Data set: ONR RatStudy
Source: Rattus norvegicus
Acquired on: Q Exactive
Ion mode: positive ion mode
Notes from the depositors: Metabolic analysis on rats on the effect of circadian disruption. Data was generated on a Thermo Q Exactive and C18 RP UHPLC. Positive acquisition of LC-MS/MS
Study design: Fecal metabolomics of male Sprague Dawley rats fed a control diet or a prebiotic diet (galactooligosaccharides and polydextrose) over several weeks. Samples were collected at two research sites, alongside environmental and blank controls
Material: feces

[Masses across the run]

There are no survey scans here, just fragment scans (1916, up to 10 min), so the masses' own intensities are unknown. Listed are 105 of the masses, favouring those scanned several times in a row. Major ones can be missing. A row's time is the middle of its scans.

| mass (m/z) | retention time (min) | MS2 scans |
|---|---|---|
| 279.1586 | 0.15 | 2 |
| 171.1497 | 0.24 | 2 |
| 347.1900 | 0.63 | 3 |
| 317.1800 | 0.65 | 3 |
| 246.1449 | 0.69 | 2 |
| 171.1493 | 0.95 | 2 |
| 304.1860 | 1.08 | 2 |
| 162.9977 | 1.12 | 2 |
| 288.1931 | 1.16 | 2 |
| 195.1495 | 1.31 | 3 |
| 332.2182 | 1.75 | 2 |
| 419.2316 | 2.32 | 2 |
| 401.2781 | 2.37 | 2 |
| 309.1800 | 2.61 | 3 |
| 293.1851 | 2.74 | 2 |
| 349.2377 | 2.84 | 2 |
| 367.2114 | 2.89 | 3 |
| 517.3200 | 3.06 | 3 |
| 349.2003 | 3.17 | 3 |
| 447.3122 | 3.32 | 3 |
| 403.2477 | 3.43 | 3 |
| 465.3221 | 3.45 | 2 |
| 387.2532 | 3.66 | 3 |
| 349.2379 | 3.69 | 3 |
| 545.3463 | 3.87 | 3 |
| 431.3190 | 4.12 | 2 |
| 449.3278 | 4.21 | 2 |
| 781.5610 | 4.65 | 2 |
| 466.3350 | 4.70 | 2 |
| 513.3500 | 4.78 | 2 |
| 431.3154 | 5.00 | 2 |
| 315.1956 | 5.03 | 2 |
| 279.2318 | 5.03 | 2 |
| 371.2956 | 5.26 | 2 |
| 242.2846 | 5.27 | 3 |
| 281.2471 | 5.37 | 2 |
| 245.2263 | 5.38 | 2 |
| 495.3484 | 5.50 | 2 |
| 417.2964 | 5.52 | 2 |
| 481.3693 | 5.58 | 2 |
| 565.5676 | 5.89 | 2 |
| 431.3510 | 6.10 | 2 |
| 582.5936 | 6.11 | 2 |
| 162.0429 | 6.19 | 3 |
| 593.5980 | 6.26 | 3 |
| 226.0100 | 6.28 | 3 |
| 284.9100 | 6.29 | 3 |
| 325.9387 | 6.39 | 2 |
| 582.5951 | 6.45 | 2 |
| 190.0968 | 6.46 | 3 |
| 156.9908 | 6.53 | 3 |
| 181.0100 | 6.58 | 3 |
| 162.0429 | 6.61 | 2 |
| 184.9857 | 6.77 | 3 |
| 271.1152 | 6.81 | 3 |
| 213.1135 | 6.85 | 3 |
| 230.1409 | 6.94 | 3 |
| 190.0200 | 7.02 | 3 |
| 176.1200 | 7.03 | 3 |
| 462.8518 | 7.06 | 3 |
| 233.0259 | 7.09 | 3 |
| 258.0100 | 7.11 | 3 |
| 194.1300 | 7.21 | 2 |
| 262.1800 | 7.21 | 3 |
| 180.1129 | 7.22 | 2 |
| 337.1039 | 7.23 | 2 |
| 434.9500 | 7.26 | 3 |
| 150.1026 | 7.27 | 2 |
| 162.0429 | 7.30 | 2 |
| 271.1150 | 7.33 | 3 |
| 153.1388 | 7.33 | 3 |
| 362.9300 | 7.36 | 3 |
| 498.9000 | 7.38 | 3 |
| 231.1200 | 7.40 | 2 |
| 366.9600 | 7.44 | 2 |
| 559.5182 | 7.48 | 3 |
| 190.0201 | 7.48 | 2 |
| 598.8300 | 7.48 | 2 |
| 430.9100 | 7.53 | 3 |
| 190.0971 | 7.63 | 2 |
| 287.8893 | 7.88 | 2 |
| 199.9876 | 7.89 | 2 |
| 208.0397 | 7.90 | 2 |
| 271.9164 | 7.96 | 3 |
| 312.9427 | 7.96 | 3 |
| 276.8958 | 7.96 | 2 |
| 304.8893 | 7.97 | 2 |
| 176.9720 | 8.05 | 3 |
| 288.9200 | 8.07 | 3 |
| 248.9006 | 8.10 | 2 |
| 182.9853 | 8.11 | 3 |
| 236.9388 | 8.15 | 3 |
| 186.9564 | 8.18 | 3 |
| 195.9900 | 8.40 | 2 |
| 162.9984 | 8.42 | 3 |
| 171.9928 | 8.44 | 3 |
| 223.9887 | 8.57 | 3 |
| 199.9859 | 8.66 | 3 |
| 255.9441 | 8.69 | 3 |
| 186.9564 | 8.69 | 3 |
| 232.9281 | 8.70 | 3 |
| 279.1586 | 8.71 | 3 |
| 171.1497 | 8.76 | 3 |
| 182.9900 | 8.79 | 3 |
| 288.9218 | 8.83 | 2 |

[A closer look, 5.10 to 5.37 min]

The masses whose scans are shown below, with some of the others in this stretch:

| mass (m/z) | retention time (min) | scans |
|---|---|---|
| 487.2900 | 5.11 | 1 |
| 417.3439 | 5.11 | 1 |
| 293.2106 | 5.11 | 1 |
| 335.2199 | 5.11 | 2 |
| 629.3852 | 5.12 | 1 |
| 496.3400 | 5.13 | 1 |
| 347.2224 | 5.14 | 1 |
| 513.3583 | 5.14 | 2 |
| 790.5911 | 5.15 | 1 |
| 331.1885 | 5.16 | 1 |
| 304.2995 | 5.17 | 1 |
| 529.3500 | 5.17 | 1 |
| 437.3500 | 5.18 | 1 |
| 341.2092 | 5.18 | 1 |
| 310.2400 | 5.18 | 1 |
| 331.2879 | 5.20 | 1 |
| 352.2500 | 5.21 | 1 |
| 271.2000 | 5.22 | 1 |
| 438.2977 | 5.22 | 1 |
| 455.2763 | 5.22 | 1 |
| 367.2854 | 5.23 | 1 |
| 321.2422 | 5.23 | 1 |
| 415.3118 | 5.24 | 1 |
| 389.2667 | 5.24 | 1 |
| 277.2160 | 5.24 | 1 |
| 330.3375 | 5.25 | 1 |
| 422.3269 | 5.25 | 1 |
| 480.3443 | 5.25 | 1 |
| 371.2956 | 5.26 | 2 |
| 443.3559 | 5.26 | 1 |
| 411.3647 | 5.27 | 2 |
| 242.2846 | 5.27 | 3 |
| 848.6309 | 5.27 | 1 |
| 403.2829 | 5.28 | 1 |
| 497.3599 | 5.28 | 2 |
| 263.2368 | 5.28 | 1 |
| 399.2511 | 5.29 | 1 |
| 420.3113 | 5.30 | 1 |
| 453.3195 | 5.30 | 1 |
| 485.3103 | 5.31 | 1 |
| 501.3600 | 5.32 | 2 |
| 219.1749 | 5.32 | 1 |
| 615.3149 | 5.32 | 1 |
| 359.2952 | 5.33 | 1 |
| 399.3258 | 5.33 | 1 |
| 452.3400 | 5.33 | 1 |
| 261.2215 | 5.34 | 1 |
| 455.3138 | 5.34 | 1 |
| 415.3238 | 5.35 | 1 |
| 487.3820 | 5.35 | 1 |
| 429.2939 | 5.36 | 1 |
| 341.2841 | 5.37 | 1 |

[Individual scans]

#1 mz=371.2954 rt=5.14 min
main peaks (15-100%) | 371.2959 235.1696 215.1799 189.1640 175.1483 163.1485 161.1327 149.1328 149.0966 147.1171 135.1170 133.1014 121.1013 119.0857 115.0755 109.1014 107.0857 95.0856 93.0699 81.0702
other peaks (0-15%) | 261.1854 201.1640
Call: The ion is C25H39O2+. Class: Steroids and steroid derivatives.
Peaks: 371.2959: C25H39O2+ (precursor); 261.1854: C17H25O2+; 235.1696: C15H23O2+; 215.1799: C16H23+; 201.1640: C15H21+; 189.1640: C14H21+; 175.1483: C13H19+; 163.1485: C12H19+; 161.1327: C12H17+; 149.1328: C11H17+; 149.0966: C10H13O+; 147.1171: C11H15+; 135.1170: C10H15+; 133.1014: C10H13+; 121.1013: C9H13+; 119.0857: C9H11+; 115.0755: C6H11O2+; 109.1014: C8H13+; 107.0857: C8H11+; 95.0856: C7H11+; 93.0699: C7H9+; 81.0702: C6H9+

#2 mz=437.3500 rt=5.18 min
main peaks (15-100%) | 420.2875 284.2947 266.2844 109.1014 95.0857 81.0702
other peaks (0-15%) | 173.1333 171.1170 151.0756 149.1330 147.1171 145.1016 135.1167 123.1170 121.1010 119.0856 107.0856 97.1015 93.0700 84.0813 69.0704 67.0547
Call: Tentative composition C23H49O7+. A better scan would help confirm this.

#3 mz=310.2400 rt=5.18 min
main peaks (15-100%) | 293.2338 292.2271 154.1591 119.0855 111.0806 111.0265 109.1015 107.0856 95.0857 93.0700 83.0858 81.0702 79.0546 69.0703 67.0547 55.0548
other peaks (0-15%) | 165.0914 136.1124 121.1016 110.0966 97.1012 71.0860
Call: Small ions: 121.1016 C9H13+, 110.0966 C7H12N+, 109.1015 C8H13+, 107.0856 C8H11+, 97.1012 C7H13+, 95.0857 C7H11+, 93.0700 C7H9+, 83.0858 C6H11+, 81.0702 C6H9+, 79.0546 C6H7+, 71.0860 C5H11+, 69.0703 C5H9+, 67.0547 C5H7+, 55.0548 C4H7+. Formula: undetermined. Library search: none.

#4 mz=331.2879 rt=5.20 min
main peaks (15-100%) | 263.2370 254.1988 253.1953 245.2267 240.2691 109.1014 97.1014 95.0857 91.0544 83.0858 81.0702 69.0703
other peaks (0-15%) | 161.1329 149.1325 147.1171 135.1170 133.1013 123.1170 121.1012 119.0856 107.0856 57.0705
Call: Small ions: 123.1170 C9H15+, 121.1012 C9H13+, 119.0856 C9H11+, 109.1014 C8H13+, 107.0856 C8H11+, 97.1014 C7H13+, 95.0857 C7H11+, 91.0544 C7H7+, 83.0858 C6H11+, 81.0702 C6H9+, 69.0703 C5H9+, 57.0705 C4H9+. Possible markers: 91.0544 (benzyl or tropylium). Formula: undetermined. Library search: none.

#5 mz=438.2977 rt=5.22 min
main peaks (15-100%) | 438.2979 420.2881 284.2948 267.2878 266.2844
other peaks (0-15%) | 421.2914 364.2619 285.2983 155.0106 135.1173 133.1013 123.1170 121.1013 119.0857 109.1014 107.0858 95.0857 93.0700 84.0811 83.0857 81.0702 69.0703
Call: Tentative: LPE O-16:1 (C21H44NO6P, [M+H]+). The chain is known only by its carbons and double bonds. Belongs to ether lysophosphatidylethanolamine.
Peaks: 438.2979: C21H45NO6P+ (precursor); 420.2881: C21H43NO5P+; 364.2619: C18H39NO4P+; 284.2948: C18H38NO+; 266.2844: C18H36N+; 155.0106: C3H8O5P+; 95.0857: C7H11+; 84.0811: C5H10N+; 83.0857: C6H11+; 81.0702: C6H9+

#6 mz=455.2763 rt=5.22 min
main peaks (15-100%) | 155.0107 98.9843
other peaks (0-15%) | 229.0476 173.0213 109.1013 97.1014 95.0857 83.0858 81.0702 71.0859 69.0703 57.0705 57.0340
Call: The ion is C21H44O8P+. Class: Glycerophospholipids.
Peaks: 229.0476: C6H14O7P+; 173.0213: C3H10O6P+; 155.0107: C3H8O5P+; 109.1013: C8H13+; 98.9843: H4O4P+; 97.1014: C7H13+; 95.0857: C7H11+; 83.0858: C6H11+; 81.0702: C6H9+; 71.0859: C5H11+; 69.0703: C5H9+; 57.0705: C4H9+; 57.0340: C3H5O+

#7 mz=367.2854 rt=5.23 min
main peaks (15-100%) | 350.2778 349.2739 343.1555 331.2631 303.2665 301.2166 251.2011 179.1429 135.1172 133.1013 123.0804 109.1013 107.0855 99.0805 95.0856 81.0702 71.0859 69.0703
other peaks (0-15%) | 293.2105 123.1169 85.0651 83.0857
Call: Ion C22H39O4+, likely [M+H]+ of C22H38O4; structure open.
Peaks: 349.2739: C22H37O3+; 331.2631: C22H35O2+; 301.2166: C20H29O2+; 293.2105: C18H29O3+; 251.2011: C16H27O2+; 179.1429: C12H19O+; 135.1172: C10H15+; 133.1013: C10H13+; 123.1169: C9H15+; 123.0804: C8H11O+; 109.1013: C8H13+; 107.0855: C8H11+; 99.0805: C6H11O+; 95.0856: C7H11+; 85.0651: C5H9O+; 83.0857: C6H11+; 81.0702: C6H9+; 71.0859: C5H11+; 69.0703: C5H9+

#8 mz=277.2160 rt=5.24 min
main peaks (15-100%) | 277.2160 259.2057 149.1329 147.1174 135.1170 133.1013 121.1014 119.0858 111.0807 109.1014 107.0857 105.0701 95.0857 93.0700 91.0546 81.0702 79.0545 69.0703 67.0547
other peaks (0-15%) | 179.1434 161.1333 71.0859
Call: The ion is C18H29O2+.
Peaks: 277.2160: C18H29O2+ (precursor); 259.2057: C18H27O+; 179.1434: C12H19O+; 161.1333: C12H17+; 149.1329: C11H17+; 147.1174: C11H15+; 135.1170: C10H15+; 133.1013: C10H13+; 121.1014: C9H13+; 119.0858: C9H11+; 111.0807: C7H11O+; 109.1014: C8H13+; 107.0857: C8H11+; 105.0701: C8H9+; 95.0857: C7H11+; 93.0700: C7H9+; 91.0546: C7H7+; 81.0702: C6H9+; 79.0545: C6H7+; 71.0859: C5H11+; 69.0703: C5H9+; 67.0547: C5H7+

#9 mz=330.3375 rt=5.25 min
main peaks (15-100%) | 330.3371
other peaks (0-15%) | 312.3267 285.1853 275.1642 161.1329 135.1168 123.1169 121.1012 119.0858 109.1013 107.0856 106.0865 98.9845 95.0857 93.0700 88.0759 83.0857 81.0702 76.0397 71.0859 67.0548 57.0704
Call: The ion is C20H44NO2+.
Peaks: 330.3371: C20H44NO2+ (precursor); 312.3267: C20H42NO+; 135.1168: C10H15+; 123.1169: C9H15+; 121.1012: C9H13+; 109.1013: C8H13+; 107.0856: C8H11+; 95.0857: C7H11+; 93.0700: C7H9+; 83.0857: C6H11+; 81.0702: C6H9+; 71.0859: C5H11+; 67.0548: C5H7+; 57.0704: C4H9+

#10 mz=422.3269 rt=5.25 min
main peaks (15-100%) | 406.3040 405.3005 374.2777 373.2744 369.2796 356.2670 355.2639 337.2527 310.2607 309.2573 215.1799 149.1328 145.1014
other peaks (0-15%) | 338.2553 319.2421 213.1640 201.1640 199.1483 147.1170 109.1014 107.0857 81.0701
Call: [M+NH4]+ of C25H40O4: methyl (3alpha)-3-hydroxy-12-oxocholan-24-oate, COC(=O)CCC(C)C1CCC2C3CCC4CC(O)CCC4(C)C3CC(=O)C12C, or an isomer much like it. Class: Steroids and steroid derivatives.
Peaks: 405.3005: C25H41O4+; 373.2744: C24H37O3+; 369.2796: C25H37O2+; 355.2639: C24H35O2+; 337.2527: C24H33O+; 319.2421: C24H31+; 309.2573: C23H33+; 215.1799: C16H23+; 213.1640: C16H21+; 201.1640: C15H21+; 199.1483: C15H19+; 149.1328: C11H17+; 147.1170: C11H15+; 145.1014: C11H13+; 109.1014: C8H13+; 107.0857: C8H11+; 81.0701: C6H9+
Structure candidates for C25H40O4 [M+NH4]+, most likely first: methyl (3alpha)-3-hydroxy-12-oxocholan-24-oate, COC(=O)CCC(C)C1CCC2C3CCC4CC(O)CCC4(C)C3CC(=O)C12C, p=0.36; COC1CCC2(C)C(CCC3C2CC(=O)C2(C)C(C(C)CCC(=O)O)CCC32)C1, p=0.09; COC(=O)CCC(C)C1CCC2C3CCC4CCCCC4(C)C3C(O)C(=O)C12C, p=0.03; other, p=0.52

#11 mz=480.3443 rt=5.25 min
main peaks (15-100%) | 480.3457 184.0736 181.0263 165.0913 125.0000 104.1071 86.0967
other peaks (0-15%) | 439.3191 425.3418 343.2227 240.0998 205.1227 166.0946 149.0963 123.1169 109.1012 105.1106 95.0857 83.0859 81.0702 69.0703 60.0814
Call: Ion C24H51NO6P+, likely [M+H]+ of C24H50NO6P; structure open. Class: Glycerophospholipids.
Peaks: 480.3457: C24H51NO6P+ (precursor); 439.3191: C22H48O6P+; 425.3418: C22H50O5P+; 240.0998: C8H19NO5P+; 205.1227: C13H17O2+; 184.0736: C5H15NO4P+; 181.0263: C5H10O5P+; 165.0913: C10H13O2+; 149.0963: C10H13O+; 125.0000: C2H6O4P+; 123.1169: C9H15+; 109.1012: C8H13+; 104.1071: C5H14NO+; 95.0857: C7H11+; 86.0967: C5H12N+; 83.0859: C6H11+; 81.0702: C6H9+; 69.0703: C5H9+; 60.0814: C3H10N+

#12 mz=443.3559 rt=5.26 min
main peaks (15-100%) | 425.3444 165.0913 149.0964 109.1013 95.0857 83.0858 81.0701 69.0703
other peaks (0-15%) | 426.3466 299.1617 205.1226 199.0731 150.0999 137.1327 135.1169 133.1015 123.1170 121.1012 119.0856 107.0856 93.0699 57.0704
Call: The ion is C29H47O3+. Class: Steroids and steroid derivatives.
Peaks: 425.3444: C29H45O2+; 205.1226: C13H17O2+; 165.0913: C10H13O2+; 149.0964: C10H13O+; 137.1327: C10H17+; 135.1169: C10H15+; 133.1015: C10H13+; 123.1170: C9H15+; 121.1012: C9H13+; 119.0856: C9H11+; 109.1013: C8H13+; 107.0856: C8H11+; 95.0857: C7H11+; 93.0699: C7H9+; 83.0858: C6H11+; 81.0701: C6H9+; 69.0703: C5H9+; 57.0704: C4H9+

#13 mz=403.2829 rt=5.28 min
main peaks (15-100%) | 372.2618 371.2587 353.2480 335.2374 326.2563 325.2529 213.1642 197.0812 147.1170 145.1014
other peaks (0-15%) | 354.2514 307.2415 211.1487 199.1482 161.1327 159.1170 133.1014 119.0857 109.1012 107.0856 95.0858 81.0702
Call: Ion C25H39O4+, likely [M+H]+ of C25H38O4; structure open. Class: Steroids and steroid derivatives.
Peaks: 371.2587: C24H35O3+; 353.2480: C24H33O2+; 335.2374: C24H31O+; 325.2529: C23H33O+; 307.2415: C23H31+; 213.1642: C16H21+; 211.1487: C16H19+; 199.1482: C15H19+; 197.0812: C10H13O4+; 161.1327: C12H17+; 159.1170: C12H15+; 147.1170: C11H15+; 145.1014: C11H13+; 133.1014: C10H13+; 119.0857: C9H11+; 109.1012: C8H13+; 107.0856: C8H11+; 95.0858: C7H11+; 81.0702: C6H9+
Structure candidates for C25H38O4 [M+H]+, most likely first: COC(=O)CCC(C)C1CCC2C3CCC4CC(=O)CCC4(C)C3CC(=O)C12C, p=0.27; COC(=O)CCC(C)C1CCC2C3CCC4CC5CCC4(C)C3(O5)C(=O)CC12C, p=0.05; COC(=O)CCC(C)C1CCC2C3C(=O)CC4CCCCC4(C)C3C(=O)CC12C, p=0.03; other, p=0.65

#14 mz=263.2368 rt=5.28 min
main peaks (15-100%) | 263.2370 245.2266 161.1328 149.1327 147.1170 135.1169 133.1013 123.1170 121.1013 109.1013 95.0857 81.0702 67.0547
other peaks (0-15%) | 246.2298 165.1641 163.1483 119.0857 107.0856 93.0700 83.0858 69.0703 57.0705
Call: The ion is C18H31O+. Class: Fatty Acyls.
Peaks: 263.2370: C18H31O+ (precursor); 245.2266: C18H29+; 165.1641: C12H21+; 163.1483: C12H19+; 161.1328: C12H17+; 149.1327: C11H17+; 147.1170: C11H15+; 135.1169: C10H15+; 133.1013: C10H13+; 123.1170: C9H15+; 121.1013: C9H13+; 119.0857: C9H11+; 109.1013: C8H13+; 107.0856: C8H11+; 95.0857: C7H11+; 93.0700: C7H9+; 83.0858: C6H11+; 81.0702: C6H9+; 69.0703: C5H9+; 67.0547: C5H7+; 57.0705: C4H9+

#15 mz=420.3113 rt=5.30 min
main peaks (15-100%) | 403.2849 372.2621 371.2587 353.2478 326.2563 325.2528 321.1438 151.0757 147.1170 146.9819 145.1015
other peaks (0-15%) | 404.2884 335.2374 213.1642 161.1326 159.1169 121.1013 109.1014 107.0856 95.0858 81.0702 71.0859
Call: Comes out with scan 13, and together they fit one molecule, C25H38O4, as [M+H]+ there and [M+NH4]+ here. The ion is then C25H42NO4+.
Peaks: 403.2849: C25H39O4+; 371.2587: C24H35O3+; 353.2478: C24H33O2+; 335.2374: C24H31O+; 325.2528: C23H33O+; 213.1642: C16H21+; 161.1326: C12H17+; 159.1169: C12H15+; 151.0757: C9H11O2+; 147.1170: C11H15+; 145.1015: C11H13+; 121.1013: C9H13+; 109.1014: C8H13+; 107.0856: C8H11+; 95.0858: C7H11+; 81.0702: C6H9+; 71.0859: C5H11+
Structure candidates for C25H38O4 [M+NH4]+, most likely first: COC(=O)CCC(C)C1CCC2C3CCC4CC(=O)CCC4(C)C3CC(=O)C12C, p=0.32; COC(=O)CCC(C)C1CCC2C3CCC4CC5CCC4(C)C3(O5)C(=O)CC12C, p=0.05; COC(=O)CCC(C)C1CCC2C3C(=O)CC4CCCCC4(C)C3CC(=O)C12C, p=0.04; COC(=O)CCC(C)C1CCC2C3C(=O)CC4CCCCC4(C)C3C(=O)CC12C, p=0.03; 5beta-Cholanic acid 3,7-dione methyl ester, COC(=O)CCC(C)C1CCC2C3C(=O)CC4CC(=O)CCC4(C)C3CCC12C, p=0.03; other, p=0.53

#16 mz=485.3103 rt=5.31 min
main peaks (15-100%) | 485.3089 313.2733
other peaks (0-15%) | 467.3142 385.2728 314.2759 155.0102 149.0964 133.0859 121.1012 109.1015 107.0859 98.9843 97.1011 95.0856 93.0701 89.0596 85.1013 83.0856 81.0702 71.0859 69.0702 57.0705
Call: Small ions: 149.0964 C10H13O+, 121.1012 C9H13+, 109.1015 C8H13+, 107.0859 C8H11+, 97.1011 C7H13+, 95.0856 C7H11+, 93.0701 C7H9+, 89.0596 C4H9O2+, 85.1013 C6H13+, 83.0856 C6H11+, 81.0702 C6H9+, 71.0859 C5H11+, 69.0702 C5H9+, 57.0705 C4H9+. Formula candidates: C26H45O8+, score 0.47; C24H46NaO8+, score 0.09. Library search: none.

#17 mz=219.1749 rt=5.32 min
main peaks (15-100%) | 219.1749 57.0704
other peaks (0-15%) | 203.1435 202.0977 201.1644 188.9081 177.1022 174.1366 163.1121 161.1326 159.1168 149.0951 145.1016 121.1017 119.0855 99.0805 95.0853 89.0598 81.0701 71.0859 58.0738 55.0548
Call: The ion is C15H23O+.
Peaks: 219.1749: C15H23O+ (precursor); 203.1435: C14H19O+; 201.1644: C15H21+; 163.1121: C11H15O+; 161.1326: C12H17+; 159.1168: C12H15+; 145.1016: C11H13+; 121.1017: C9H13+; 119.0855: C9H11+; 99.0805: C6H11O+; 95.0853: C7H11+; 81.0701: C6H9+; 71.0859: C5H11+; 57.0704: C4H9+; 55.0548: C4H7+

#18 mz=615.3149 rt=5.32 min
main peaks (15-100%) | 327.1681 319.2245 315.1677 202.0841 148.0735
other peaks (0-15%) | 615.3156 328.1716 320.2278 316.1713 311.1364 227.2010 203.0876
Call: Ion C33H44N4NaO6+, likely [M+Na]+ of C33H44N4O6; structure open. Class: Tetrapyrroles and derivatives.
Peaks: 615.3156: C33H44N4NaO6+ (precursor); 227.2010: C14H27O2+; 202.0841: C10H13NNaO2+; 148.0735: C7H11NNaO+
Structure candidates for C33H44N4O6 [M+Na]+, most likely first: C=CC1=C(C)C(Cc2[nH]c(CC3=C(CCC(=O)O)C(C)C(=CC4NC(=O)C(C)C4CC)N3)c(CCC(=O)O)c2C)NC1=O, p=0.14; other, p=0.86

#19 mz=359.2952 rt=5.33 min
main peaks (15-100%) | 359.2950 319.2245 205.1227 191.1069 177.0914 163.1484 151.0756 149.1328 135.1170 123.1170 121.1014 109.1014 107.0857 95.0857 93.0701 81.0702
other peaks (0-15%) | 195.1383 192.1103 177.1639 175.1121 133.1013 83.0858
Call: Tentatively Lithocholic acid, CC(CCC(=O)O)C1CCC2C3CCC4CC(O)CCC4(C)C3CCC12C or a related isomer (C24H40O3, [M+H-H2O]+). Class: Steroids and steroid derivatives.
Peaks: 359.2950: C24H39O2+ (precursor); 205.1227: C13H17O2+; 195.1383: C12H19O2+; 191.1069: C12H15O2+; 177.1639: C13H21+; 177.0914: C11H13O2+; 175.1121: C12H15O+; 163.1484: C12H19+; 151.0756: C9H11O2+; 149.1328: C11H17+; 135.1170: C10H15+; 133.1013: C10H13+; 123.1170: C9H15+; 121.1014: C9H13+; 109.1014: C8H13+; 107.0857: C8H11+; 95.0857: C7H11+; 93.0701: C7H9+; 83.0858: C6H11+; 81.0702: C6H9+

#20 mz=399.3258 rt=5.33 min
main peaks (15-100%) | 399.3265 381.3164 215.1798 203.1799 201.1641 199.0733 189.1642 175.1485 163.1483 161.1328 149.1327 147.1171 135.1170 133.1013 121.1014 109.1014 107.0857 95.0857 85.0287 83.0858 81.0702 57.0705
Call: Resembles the [M+H-H2O]+ spectrum of 24(S)-hydroxycholesterol (CC(C)C(O)CCC(C)C1CCC2C3CC=C4CC(O)CCC4(C)C3CCC12C, m/z 385.3465); the precursor differs by +O -H2. That gives C27H43O2+. Suggests CH2 oxidized to a carbonyl. The formula is firmer than the structure.
Peaks: 399.3265: C27H43O2+ (precursor); 381.3164: C27H41O+; 215.1798: C16H23+; 203.1799: C15H23+; 201.1641: C15H21+; 189.1642: C14H21+; 175.1485: C13H19+; 163.1483: C12H19+; 161.1328: C12H17+; 149.1327: C11H17+; 147.1171: C11H15+; 135.1170: C10H15+; 133.1013: C10H13+; 121.1014: C9H13+; 109.1014: C8H13+; 107.0857: C8H11+; 95.0857: C7H11+; 85.0287: C4H5O2+; 83.0858: C6H11+; 81.0702: C6H9+; 57.0705: C4H9+

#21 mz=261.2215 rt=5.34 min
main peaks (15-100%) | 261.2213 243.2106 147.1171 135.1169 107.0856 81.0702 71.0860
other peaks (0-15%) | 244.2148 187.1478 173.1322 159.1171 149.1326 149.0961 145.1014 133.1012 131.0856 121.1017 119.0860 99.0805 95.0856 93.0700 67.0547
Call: The ion is C18H29O+. Class: Fatty Acyls.
Peaks: 261.2213: C18H29O+ (precursor); 243.2106: C18H27+; 187.1478: C14H19+; 173.1322: C13H17+; 159.1171: C12H15+; 149.1326: C11H17+; 149.0961: C10H13O+; 147.1171: C11H15+; 145.1014: C11H13+; 135.1169: C10H15+; 133.1012: C10H13+; 131.0856: C10H11+; 121.1017: C9H13+; 119.0860: C9H11+; 107.0856: C8H11+; 99.0805: C6H11O+; 95.0856: C7H11+; 93.0700: C7H9+; 81.0702: C6H9+; 71.0860: C5H11+; 67.0547: C5H7+

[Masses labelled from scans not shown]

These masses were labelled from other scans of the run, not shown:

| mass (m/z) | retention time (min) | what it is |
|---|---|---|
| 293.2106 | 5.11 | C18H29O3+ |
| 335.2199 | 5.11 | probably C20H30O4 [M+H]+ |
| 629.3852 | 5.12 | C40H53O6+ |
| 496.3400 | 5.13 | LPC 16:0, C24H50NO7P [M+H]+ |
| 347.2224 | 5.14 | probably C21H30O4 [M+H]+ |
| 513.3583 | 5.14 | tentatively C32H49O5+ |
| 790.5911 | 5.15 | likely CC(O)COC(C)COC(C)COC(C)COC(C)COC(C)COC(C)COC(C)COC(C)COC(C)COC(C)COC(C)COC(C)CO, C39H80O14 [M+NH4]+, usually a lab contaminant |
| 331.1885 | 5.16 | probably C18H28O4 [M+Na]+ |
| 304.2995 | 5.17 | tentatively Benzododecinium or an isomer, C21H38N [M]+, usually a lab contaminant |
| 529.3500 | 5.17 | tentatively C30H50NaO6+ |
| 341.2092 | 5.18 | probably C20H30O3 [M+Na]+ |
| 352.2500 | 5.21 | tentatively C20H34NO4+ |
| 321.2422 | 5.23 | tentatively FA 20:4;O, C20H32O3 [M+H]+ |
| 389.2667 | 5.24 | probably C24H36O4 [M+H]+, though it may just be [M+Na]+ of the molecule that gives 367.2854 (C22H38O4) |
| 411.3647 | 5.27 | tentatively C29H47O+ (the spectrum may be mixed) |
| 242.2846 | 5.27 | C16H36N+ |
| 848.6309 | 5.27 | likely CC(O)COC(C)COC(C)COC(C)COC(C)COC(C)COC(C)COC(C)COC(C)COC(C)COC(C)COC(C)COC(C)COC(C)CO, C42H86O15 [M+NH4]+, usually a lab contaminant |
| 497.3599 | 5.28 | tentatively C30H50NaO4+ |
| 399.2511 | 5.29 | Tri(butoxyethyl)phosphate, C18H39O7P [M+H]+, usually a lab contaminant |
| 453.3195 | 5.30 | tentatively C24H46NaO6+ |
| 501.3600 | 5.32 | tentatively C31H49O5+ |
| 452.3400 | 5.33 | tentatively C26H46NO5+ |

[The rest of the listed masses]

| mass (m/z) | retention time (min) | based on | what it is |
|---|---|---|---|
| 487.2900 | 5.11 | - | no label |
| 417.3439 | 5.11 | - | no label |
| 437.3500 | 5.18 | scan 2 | tentatively C23H49O7+ |
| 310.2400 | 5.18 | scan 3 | no label |
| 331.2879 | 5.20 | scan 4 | no label |
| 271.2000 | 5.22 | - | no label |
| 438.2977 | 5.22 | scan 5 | tentatively LPE O-16:1 or an isomer, C21H44NO6P [M+H]+ |
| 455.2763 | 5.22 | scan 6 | C21H44O8P+ |
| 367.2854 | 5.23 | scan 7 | probably C22H38O4 [M+H]+ |
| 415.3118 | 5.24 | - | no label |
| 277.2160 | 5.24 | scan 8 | C18H29O2+ |
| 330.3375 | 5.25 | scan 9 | C20H44NO2+ |
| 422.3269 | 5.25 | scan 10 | methyl (3alpha)-3-hydroxy-12-oxocholan-24-oate or an isomer, C25H40O4 [M+NH4]+ |
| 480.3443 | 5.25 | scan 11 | probably C24H50NO6P [M+H]+ |
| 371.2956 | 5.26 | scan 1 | C25H39O2+ |
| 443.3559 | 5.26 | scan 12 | C29H47O3+ |
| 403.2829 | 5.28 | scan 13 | probably C25H38O4 [M+H]+ |
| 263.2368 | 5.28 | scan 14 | C18H31O+ |
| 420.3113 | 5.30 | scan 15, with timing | probably [M+NH4]+ of the molecule that gives 403.2829 (C25H38O4) |
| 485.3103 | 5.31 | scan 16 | no label |
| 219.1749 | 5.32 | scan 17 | C15H23O+ |
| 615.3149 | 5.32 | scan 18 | probably C33H44N4O6 [M+Na]+ |
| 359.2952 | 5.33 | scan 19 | tentatively Lithocholic acid or an isomer, C24H40O3 [M+H-H2O]+ |
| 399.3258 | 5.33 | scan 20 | C27H43O2+ |
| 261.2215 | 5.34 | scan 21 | C18H29O+ |
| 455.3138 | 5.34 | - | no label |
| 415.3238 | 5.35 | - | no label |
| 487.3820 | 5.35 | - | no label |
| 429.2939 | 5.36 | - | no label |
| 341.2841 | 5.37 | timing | probably [M+H-2H2O]+ of the molecule that gives 359.2952 (tentatively Lithocholic acid or an isomer) |

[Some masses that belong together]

- At 5.28 min, 2 masses probably come from one molecule, C25H38O4: 403.2829 [M+H]+ and 420.3113 [M+NH4]+.
- At 5.33 min, 2 masses probably come from one molecule, tentatively Lithocholic acid or an isomer (C24H40O3): 359.2952 [M+H-H2O]+ and 341.2841 [M+H-2H2O]+.